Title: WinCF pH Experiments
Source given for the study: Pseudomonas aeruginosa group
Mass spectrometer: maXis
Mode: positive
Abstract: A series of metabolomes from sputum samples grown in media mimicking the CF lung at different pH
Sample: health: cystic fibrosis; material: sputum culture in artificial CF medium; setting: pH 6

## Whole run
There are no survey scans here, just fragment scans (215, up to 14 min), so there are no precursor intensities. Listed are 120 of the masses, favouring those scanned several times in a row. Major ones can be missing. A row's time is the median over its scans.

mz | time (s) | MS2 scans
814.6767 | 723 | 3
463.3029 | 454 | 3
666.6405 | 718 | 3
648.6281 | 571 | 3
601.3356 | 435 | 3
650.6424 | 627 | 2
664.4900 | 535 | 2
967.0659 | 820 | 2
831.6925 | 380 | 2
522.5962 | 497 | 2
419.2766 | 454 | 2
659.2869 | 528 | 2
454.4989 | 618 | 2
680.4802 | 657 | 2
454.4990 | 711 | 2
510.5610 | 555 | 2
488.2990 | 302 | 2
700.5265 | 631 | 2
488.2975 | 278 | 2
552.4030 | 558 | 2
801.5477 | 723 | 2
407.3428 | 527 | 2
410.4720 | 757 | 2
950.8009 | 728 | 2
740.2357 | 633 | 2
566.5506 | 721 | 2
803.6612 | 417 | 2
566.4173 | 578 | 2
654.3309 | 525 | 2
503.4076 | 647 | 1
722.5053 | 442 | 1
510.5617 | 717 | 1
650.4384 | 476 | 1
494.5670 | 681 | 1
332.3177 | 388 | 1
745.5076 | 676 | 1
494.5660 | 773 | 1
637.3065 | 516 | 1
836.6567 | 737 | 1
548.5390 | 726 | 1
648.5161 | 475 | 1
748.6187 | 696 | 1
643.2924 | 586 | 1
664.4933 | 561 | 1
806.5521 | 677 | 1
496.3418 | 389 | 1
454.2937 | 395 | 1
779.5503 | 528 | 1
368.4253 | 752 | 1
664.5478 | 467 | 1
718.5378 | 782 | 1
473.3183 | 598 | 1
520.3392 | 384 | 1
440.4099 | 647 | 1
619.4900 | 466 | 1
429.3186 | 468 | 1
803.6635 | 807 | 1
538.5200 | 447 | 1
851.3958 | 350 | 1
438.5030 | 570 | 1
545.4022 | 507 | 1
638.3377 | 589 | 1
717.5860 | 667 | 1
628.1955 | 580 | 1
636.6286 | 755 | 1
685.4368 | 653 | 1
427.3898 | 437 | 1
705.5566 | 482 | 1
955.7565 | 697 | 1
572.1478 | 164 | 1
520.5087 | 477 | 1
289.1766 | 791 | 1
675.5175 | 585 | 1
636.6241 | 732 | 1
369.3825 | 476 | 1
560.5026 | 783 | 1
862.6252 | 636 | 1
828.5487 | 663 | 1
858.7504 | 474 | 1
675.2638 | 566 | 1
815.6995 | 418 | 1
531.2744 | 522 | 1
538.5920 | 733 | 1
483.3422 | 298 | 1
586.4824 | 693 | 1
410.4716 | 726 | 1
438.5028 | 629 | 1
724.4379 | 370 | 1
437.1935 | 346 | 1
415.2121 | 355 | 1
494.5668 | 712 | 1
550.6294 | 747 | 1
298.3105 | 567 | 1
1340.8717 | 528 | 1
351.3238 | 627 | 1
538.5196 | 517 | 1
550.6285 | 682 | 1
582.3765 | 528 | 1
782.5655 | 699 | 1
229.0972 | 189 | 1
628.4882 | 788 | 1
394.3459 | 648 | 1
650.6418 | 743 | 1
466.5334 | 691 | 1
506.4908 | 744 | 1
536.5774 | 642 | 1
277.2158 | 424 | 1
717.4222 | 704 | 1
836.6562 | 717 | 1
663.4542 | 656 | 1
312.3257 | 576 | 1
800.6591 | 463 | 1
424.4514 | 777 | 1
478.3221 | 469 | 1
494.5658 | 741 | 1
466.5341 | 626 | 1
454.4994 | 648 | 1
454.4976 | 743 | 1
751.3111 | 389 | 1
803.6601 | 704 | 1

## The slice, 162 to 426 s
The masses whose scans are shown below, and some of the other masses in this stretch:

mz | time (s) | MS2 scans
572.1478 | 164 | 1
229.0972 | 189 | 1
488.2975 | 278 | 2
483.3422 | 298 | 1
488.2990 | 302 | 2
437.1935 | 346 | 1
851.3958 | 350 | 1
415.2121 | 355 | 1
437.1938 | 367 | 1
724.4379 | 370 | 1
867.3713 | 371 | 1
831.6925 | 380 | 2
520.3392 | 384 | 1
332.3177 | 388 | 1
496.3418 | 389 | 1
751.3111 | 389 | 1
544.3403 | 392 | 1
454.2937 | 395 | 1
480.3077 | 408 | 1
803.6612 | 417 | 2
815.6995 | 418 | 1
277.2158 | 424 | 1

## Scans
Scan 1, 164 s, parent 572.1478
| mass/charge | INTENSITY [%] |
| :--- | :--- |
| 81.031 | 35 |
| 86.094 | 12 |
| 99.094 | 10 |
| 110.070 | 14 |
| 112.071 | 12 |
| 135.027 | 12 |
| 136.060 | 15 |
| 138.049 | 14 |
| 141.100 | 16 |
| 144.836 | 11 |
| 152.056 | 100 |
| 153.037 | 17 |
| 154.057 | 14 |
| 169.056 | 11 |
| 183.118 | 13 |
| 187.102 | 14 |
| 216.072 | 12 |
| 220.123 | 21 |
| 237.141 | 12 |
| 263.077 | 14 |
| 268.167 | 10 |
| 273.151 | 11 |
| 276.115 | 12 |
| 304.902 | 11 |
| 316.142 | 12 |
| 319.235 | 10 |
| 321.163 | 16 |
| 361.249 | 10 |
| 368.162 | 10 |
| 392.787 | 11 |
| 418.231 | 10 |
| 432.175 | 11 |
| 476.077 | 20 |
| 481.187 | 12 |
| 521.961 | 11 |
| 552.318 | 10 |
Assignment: Best ion formula, uncertain: C20H27N7O11P+. A better scan would help confirm this.
Chance of each structure for C20H26N7O11P [M+H]+: Cc1cn(C2CC(OP(=O)(O)OCC3OC(n4cnc5c(=O)[nH]c(N)nc54)CC3O)C(CO)O2)c(=O)[nH]c1=O: 0.14; Cc1cn(C2CC(CO)C(OP(=O)(O)OCC3OC(n4cnc5c(=O)[nH]c(N)nc54)CC3O)O2)c(=O)[nH]c1=O: 0.03; Cc1cn(C2CC(O)C(COP(=O)(O)OC3CC(n4cnc5c(=O)[nH]c(N)nc54)OC3CO)O2)c(=O)[nH]c1=O: 0.03; Cc1c2n(c(=O)[nH]c1=O)COC(CO)(COP(=O)(O)OC1CC(n3cnc4c(=O)[nH]c(N)nc43)OC1CO)C2: 0.03; none of these: 0.77
Peak assignments: 136.060 = C4H10NO4+; 152.056 = C5H6N5O+

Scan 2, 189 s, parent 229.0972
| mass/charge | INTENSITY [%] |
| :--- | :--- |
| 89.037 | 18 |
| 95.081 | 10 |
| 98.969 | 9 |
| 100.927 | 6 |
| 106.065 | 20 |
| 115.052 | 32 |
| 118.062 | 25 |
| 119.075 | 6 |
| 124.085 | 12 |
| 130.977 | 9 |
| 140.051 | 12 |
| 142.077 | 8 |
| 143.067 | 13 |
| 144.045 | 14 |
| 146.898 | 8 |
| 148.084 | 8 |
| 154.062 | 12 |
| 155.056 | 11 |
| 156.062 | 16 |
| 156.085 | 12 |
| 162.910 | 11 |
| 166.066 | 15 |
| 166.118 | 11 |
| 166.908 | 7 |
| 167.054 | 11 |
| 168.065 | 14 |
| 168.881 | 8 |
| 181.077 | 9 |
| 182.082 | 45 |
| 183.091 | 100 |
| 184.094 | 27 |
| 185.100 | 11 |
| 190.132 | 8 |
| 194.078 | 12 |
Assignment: Ion C13H13N2O2+, likely [M+H]+ of C13H12N2O2; structure open. Much of the strong signal is not assigned to this ion.

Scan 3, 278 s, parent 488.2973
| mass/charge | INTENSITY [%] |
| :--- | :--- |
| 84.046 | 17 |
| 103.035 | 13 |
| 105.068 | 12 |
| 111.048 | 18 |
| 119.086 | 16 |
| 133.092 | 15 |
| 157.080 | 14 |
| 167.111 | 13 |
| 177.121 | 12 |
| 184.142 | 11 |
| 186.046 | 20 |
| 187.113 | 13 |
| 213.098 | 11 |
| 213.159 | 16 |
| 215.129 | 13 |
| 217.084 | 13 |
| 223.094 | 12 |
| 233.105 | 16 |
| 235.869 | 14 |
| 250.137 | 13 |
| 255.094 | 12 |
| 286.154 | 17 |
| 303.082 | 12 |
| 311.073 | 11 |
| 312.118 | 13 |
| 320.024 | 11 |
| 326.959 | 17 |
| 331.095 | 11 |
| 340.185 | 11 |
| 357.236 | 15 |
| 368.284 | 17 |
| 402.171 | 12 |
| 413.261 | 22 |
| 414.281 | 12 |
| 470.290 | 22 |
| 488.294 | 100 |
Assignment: Best ion formula, uncertain: C26H43NNaO6+. A better scan would help confirm this.

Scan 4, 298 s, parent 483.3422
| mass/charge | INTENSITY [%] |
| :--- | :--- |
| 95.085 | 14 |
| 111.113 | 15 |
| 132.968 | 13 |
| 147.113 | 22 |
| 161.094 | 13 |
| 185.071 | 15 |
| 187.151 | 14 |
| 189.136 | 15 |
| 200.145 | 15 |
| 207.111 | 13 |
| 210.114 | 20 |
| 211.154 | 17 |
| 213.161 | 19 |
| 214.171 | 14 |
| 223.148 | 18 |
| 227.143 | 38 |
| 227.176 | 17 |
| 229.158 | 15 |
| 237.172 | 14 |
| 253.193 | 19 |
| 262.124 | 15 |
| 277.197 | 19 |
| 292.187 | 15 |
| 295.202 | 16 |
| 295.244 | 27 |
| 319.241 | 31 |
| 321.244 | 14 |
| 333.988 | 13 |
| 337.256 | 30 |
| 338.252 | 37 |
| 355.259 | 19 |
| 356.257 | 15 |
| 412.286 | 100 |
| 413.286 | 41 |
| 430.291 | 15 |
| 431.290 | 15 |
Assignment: [M+NH4]+ of C26H43NO6; best candidate, uncertain: glycocholic acid, CC(CCC(=O)NCC(=O)O)C1CCC2C3C(O)CC4CC(O)CCC4(C)C3CC(O)C12C. Class: Steroids and steroid derivatives.
Chance of each structure for C26H43NO6 [M+NH4]+: glycocholic acid, CC(CCC(=O)NCC(=O)O)C1CCC2C3C(O)CC4CC(O)CCC4(C)C3CC(O)C12C: 0.61; CC(CCC(=O)NCC(=O)O)C1CCC2C3CC(O)C4CC(O)CCC4(C)C3CC(O)C12C: 0.05; glycohyocholic acid, CC(CCC(=O)NCC(=O)O)C1CCC2C3C(O)C(O)C4CC(O)CCC4(C)C3CCC12C: 0.03; none of these: 0.31
Peak assignments: 95.085 = C7H11+; 147.113 = C6H15N2O2+; 185.071 = C11H9N2O+; 207.111 = C11H15N2O2+; 210.114 = C14H14N2+•; 214.171 = C16H22+•; 223.148 = C17H19+; 227.143 = C16H19O+; 227.176 = C12H23N2O2+; 229.158 = C16H21O+; 237.172 = C14H23NO2+•; 262.124 = C18H16NO+; 295.202 = C16H27N2O3+; 319.241 = C24H31+; 338.252 = C16H36NO6+; 355.259 = C19H35N2O4+; 356.257 = C23H34NO2+; 412.286 = C26H38NO3+; 431.290 = C25H39N2O4+

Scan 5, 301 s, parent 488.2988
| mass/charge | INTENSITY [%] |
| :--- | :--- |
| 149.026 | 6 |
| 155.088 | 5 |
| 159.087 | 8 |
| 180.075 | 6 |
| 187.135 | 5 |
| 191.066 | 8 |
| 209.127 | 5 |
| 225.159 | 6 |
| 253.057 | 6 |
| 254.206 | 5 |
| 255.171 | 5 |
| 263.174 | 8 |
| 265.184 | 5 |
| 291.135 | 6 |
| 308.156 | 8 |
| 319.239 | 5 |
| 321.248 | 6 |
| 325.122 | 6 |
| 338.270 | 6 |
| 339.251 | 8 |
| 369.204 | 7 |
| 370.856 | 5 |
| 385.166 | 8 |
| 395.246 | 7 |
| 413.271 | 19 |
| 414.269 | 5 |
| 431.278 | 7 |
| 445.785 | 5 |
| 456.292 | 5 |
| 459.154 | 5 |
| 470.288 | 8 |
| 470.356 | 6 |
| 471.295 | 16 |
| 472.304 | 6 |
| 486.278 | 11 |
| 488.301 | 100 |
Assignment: Elutes with scan 4, and together they fit one molecule, C26H43NO6, as [M+NH4]+ there and [M+Na]+ here. The ion is then C26H43NNaO6+.

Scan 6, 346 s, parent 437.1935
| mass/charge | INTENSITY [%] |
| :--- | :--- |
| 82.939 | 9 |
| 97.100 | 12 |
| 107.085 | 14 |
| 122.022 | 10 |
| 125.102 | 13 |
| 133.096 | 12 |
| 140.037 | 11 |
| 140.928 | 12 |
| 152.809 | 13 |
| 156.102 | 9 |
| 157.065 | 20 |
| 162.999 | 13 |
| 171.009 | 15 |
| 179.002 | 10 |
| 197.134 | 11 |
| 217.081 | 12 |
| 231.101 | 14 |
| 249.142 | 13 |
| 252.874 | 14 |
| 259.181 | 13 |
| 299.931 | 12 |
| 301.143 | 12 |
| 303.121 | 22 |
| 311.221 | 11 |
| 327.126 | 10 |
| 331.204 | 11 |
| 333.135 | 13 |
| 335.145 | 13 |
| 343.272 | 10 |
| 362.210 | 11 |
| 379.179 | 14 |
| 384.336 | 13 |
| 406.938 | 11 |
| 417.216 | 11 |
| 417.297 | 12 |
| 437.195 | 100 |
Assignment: Best ion formula, uncertain: C24H30NaO6+.

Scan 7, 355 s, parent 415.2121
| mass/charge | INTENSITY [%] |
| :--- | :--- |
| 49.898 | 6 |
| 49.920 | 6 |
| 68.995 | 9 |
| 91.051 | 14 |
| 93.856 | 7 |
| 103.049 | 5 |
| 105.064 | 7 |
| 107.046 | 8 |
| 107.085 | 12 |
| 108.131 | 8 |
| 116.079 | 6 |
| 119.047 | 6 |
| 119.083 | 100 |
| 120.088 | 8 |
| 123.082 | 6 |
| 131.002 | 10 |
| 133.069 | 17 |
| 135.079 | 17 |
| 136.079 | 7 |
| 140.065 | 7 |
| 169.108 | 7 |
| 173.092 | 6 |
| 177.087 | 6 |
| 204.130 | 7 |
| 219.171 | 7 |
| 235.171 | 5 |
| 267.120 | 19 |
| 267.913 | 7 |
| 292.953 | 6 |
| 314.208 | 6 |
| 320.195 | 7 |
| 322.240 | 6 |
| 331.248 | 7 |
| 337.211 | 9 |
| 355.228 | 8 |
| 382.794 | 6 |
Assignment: Best ion formula, uncertain: C24H31O6+. A better scan would help confirm this. Much of the strong signal is not assigned to this ion.

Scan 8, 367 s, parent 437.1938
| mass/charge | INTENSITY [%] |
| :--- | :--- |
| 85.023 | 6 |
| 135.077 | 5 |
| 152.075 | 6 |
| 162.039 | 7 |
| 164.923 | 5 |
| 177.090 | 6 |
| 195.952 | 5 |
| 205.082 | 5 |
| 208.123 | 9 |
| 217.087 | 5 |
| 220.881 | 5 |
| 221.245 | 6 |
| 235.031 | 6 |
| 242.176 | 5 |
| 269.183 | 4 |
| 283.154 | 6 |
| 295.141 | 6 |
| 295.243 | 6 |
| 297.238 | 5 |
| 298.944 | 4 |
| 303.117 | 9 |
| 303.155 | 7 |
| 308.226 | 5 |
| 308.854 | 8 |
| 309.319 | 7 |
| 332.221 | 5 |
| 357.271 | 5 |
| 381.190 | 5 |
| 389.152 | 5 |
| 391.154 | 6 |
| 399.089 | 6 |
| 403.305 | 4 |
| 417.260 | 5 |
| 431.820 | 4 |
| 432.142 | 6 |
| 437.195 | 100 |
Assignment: Best ion formula, uncertain: C24H30NaO6+. A better scan would help confirm this.

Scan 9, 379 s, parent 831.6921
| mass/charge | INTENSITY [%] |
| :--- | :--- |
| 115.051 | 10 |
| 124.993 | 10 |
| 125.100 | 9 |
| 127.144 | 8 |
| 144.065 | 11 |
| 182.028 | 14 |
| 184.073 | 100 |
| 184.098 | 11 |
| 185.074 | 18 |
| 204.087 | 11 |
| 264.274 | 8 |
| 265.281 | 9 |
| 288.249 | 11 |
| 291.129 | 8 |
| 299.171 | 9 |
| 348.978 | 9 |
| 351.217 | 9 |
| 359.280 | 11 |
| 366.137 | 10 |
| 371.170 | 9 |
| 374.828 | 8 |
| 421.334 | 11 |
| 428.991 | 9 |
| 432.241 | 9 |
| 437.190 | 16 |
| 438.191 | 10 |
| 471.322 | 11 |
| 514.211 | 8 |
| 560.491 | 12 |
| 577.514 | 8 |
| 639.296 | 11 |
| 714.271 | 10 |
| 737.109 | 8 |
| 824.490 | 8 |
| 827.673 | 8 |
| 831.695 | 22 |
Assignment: Best ion formula, uncertain: C47H96N2O7P+. A better scan would help confirm this.
Peak assignments: 115.051 = C4H7N2O2+; 144.065 = C6H10NO3+; 299.171 = C11H28N2O5P+; 831.695 = precursor

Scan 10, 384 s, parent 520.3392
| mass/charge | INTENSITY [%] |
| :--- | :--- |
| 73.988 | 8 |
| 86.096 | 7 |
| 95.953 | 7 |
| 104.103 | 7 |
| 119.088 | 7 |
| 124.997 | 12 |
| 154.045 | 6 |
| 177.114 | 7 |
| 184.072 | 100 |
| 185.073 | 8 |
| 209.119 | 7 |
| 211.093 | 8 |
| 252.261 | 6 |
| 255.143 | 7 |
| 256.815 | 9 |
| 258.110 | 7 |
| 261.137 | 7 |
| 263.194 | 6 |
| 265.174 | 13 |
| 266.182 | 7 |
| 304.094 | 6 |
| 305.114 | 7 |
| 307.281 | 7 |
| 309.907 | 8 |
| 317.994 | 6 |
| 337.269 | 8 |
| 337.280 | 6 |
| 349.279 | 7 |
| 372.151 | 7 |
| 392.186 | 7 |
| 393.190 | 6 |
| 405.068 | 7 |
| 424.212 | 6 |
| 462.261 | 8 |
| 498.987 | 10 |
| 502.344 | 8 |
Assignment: The ion is C26H51NO7P+.
Peak assignments: 73.988 = CNO3+; 86.096 = C5H12N+; 258.110 = C8H21NO6P+; 305.114 = C13H22O6P+; 462.261 = C22H41NO7P+ loss of C4H10

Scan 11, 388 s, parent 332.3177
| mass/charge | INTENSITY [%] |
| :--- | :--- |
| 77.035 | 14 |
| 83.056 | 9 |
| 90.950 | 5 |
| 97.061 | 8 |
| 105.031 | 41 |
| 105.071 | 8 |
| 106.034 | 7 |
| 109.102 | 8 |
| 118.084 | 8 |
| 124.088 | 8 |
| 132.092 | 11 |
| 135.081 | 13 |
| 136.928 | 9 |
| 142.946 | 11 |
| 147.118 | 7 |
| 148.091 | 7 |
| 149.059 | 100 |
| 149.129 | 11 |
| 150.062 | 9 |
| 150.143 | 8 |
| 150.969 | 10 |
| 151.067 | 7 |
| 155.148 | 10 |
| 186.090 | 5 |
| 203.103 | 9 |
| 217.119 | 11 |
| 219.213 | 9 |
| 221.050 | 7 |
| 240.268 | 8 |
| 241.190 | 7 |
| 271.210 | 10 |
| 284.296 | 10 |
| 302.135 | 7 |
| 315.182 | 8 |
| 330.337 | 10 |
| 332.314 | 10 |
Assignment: Best ion formula, uncertain: C19H42NO3+. A better scan would help confirm this.

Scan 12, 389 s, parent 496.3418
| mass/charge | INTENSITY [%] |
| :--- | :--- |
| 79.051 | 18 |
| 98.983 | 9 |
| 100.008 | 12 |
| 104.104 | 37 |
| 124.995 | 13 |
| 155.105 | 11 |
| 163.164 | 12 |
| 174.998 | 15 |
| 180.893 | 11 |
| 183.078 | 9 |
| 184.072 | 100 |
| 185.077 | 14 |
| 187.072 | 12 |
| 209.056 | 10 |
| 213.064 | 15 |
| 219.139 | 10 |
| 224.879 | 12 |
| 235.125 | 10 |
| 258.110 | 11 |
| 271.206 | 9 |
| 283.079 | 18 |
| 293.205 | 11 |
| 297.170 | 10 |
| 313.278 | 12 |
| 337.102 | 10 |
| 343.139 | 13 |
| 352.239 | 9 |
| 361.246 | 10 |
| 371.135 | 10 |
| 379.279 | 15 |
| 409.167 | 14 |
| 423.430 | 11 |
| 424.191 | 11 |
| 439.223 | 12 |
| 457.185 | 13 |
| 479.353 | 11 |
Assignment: Best ion formula, uncertain: C24H51NO7P+.

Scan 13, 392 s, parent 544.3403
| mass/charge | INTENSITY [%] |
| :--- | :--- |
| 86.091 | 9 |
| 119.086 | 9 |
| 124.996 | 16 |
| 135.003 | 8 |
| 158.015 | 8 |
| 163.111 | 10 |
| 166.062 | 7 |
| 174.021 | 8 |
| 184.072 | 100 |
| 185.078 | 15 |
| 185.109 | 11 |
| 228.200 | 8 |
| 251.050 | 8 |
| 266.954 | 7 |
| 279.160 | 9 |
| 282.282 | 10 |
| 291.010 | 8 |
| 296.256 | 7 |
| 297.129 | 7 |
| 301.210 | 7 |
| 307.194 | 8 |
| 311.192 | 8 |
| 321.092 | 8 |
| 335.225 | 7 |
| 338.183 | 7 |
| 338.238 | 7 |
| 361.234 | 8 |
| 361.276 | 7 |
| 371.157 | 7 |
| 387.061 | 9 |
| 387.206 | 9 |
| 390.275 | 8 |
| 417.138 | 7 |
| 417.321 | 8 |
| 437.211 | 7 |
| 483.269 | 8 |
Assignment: Likely the lipid LPC 20:4 (C28H50NO7P, [M+H]+).
Peak assignments: 119.086 = C9H11+; 163.111 = C11H15O+; 166.062 = C5H13NO3P+; 279.160 = C16H23O4+; 390.275 = C20H41NO4P+

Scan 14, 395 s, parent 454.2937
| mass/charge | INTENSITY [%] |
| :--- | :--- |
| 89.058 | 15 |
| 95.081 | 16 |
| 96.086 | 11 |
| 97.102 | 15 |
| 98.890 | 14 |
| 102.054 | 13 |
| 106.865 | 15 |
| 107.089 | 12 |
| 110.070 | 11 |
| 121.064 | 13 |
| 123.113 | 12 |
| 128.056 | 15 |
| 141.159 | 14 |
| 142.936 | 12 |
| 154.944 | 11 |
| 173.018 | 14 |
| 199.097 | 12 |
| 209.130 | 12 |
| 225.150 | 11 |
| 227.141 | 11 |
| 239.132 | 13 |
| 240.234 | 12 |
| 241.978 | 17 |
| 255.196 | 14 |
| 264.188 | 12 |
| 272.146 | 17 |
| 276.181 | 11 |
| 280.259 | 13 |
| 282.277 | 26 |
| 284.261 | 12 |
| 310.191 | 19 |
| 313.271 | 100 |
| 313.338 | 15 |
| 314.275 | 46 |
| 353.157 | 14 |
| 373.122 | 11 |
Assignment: [M+H]+ of LPE 16:0, C21H44NO7P (rule-based lipid annotation).
Peak assignments: 97.102 = C7H13+; 102.054 = C4H8NO2+; 121.064 = C8H9O+; 199.097 = C10H15O4+; 209.130 = C9H22O3P+; 225.150 = C16H19N+•; 227.141 = C9H24O4P+; 255.196 = C15H27O3+; 282.277 = C18H36NO+

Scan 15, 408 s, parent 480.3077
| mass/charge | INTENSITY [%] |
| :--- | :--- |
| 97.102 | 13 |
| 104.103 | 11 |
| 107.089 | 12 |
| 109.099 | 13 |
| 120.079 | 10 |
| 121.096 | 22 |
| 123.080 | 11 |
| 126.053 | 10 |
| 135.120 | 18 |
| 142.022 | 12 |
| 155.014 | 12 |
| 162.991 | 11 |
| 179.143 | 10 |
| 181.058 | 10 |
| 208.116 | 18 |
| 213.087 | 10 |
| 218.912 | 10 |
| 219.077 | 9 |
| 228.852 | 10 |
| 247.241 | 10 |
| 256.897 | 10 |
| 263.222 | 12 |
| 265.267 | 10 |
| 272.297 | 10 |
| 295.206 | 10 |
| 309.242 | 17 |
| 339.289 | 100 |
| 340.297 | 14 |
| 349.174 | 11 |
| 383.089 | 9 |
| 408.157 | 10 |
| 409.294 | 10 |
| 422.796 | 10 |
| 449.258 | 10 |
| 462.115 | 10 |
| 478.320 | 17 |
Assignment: LPE 18:1, C23H46NO7P, [M+H]+; lysophosphatidylethanolamine by its class-specific fragments.
Peak assignments: 97.102 = C7H13+; 123.080 = C8H11O+; 179.143 = C12H19O+; 219.077 = C9H16O4P+; 247.241 = C18H31+; 263.222 = C14H31O4+; 309.242 = C19H33O3+; 339.289 = C21H39O3+

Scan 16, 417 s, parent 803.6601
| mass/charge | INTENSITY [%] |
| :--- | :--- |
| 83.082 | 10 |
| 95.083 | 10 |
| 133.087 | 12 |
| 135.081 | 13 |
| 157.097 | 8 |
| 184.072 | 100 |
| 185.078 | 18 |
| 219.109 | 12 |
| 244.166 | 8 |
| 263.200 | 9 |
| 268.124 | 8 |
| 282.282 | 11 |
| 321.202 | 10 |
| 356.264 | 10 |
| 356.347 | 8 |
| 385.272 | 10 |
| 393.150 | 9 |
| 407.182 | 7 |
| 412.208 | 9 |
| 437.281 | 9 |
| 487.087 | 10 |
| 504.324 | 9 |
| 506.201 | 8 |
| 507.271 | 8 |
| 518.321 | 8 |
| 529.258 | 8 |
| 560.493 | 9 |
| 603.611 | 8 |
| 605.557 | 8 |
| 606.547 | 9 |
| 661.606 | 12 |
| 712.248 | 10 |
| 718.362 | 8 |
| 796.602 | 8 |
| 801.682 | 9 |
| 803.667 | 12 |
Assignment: Best ion formula, uncertain: C45H92N2O7P+.
Peak assignments: 135.081 = C9H11O+; 157.097 = C7H13N2O2+; 263.200 = C17H27O2+; 606.547 = C38H72NO4+; 803.667 = precursor

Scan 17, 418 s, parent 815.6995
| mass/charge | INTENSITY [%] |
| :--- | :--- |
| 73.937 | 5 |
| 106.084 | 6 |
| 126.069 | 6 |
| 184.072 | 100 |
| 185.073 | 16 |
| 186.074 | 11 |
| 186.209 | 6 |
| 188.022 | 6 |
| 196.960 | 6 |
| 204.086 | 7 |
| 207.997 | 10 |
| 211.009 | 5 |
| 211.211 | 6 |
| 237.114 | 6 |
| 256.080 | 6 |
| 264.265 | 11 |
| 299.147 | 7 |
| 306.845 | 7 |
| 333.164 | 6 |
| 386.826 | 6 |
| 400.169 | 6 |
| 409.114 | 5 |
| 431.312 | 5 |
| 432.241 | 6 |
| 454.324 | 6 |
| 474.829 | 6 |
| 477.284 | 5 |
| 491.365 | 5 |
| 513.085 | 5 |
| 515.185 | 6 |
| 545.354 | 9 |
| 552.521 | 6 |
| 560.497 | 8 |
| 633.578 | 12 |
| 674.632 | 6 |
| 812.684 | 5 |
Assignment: sphingomyelin; SM 42:1;O2; C47H95N2O6P; [M+H]+.

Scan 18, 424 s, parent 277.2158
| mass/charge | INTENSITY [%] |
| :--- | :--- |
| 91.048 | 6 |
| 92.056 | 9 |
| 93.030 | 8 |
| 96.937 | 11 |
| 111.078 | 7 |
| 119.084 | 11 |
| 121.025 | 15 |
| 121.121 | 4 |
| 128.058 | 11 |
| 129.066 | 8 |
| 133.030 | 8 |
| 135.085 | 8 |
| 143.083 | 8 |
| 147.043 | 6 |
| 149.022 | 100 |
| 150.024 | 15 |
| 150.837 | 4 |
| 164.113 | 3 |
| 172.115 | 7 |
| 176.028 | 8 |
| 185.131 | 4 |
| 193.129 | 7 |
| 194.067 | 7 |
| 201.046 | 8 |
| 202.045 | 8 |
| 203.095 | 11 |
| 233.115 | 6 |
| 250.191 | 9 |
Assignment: Best ion formula, uncertain: C18H29O2+. A better scan would help confirm this. Much of the strong signal is not assigned to this ion.

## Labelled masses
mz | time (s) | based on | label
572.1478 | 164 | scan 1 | tentatively C20H27N7O11P+
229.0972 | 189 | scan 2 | probably C13H12N2O2 [M+H]+ (the spectrum may be mixed)
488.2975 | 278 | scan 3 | tentatively C26H43NNaO6+
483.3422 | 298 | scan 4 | tentatively glycocholic acid, C26H43NO6 [M+NH4]+
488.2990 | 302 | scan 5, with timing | probably [M+Na]+ of the molecule that gives 483.3422 (tentatively glycocholic acid)
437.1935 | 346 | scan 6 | tentatively C24H30NaO6+
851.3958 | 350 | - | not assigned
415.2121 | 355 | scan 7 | tentatively C24H31O6+ (the spectrum may be mixed)
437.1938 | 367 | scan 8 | tentatively C24H30NaO6+
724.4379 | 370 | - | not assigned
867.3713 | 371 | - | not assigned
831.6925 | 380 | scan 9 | tentatively C47H96N2O7P+
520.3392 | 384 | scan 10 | C26H51NO7P+
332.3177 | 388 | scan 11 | tentatively C19H42NO3+
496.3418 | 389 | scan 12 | tentatively C24H51NO7P+
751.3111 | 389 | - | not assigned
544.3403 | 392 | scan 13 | likely LPC 20:4, C28H50NO7P [M+H]+
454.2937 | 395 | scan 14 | LPE 16:0, C21H44NO7P [M+H]+
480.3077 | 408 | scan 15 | LPE 18:1, C23H46NO7P [M+H]+
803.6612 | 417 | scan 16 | tentatively C45H92N2O7P+
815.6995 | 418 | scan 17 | SM 42:1;O2, C47H95N2O6P [M+H]+
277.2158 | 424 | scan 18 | tentatively C18H29O2+ (the spectrum may be mixed)

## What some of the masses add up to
- At 298 s, 2 masses probably come from one molecule, tentatively glycocholic acid (C26H43NO6): 483.3422 [M+NH4]+ and 488.2990 [M+Na]+.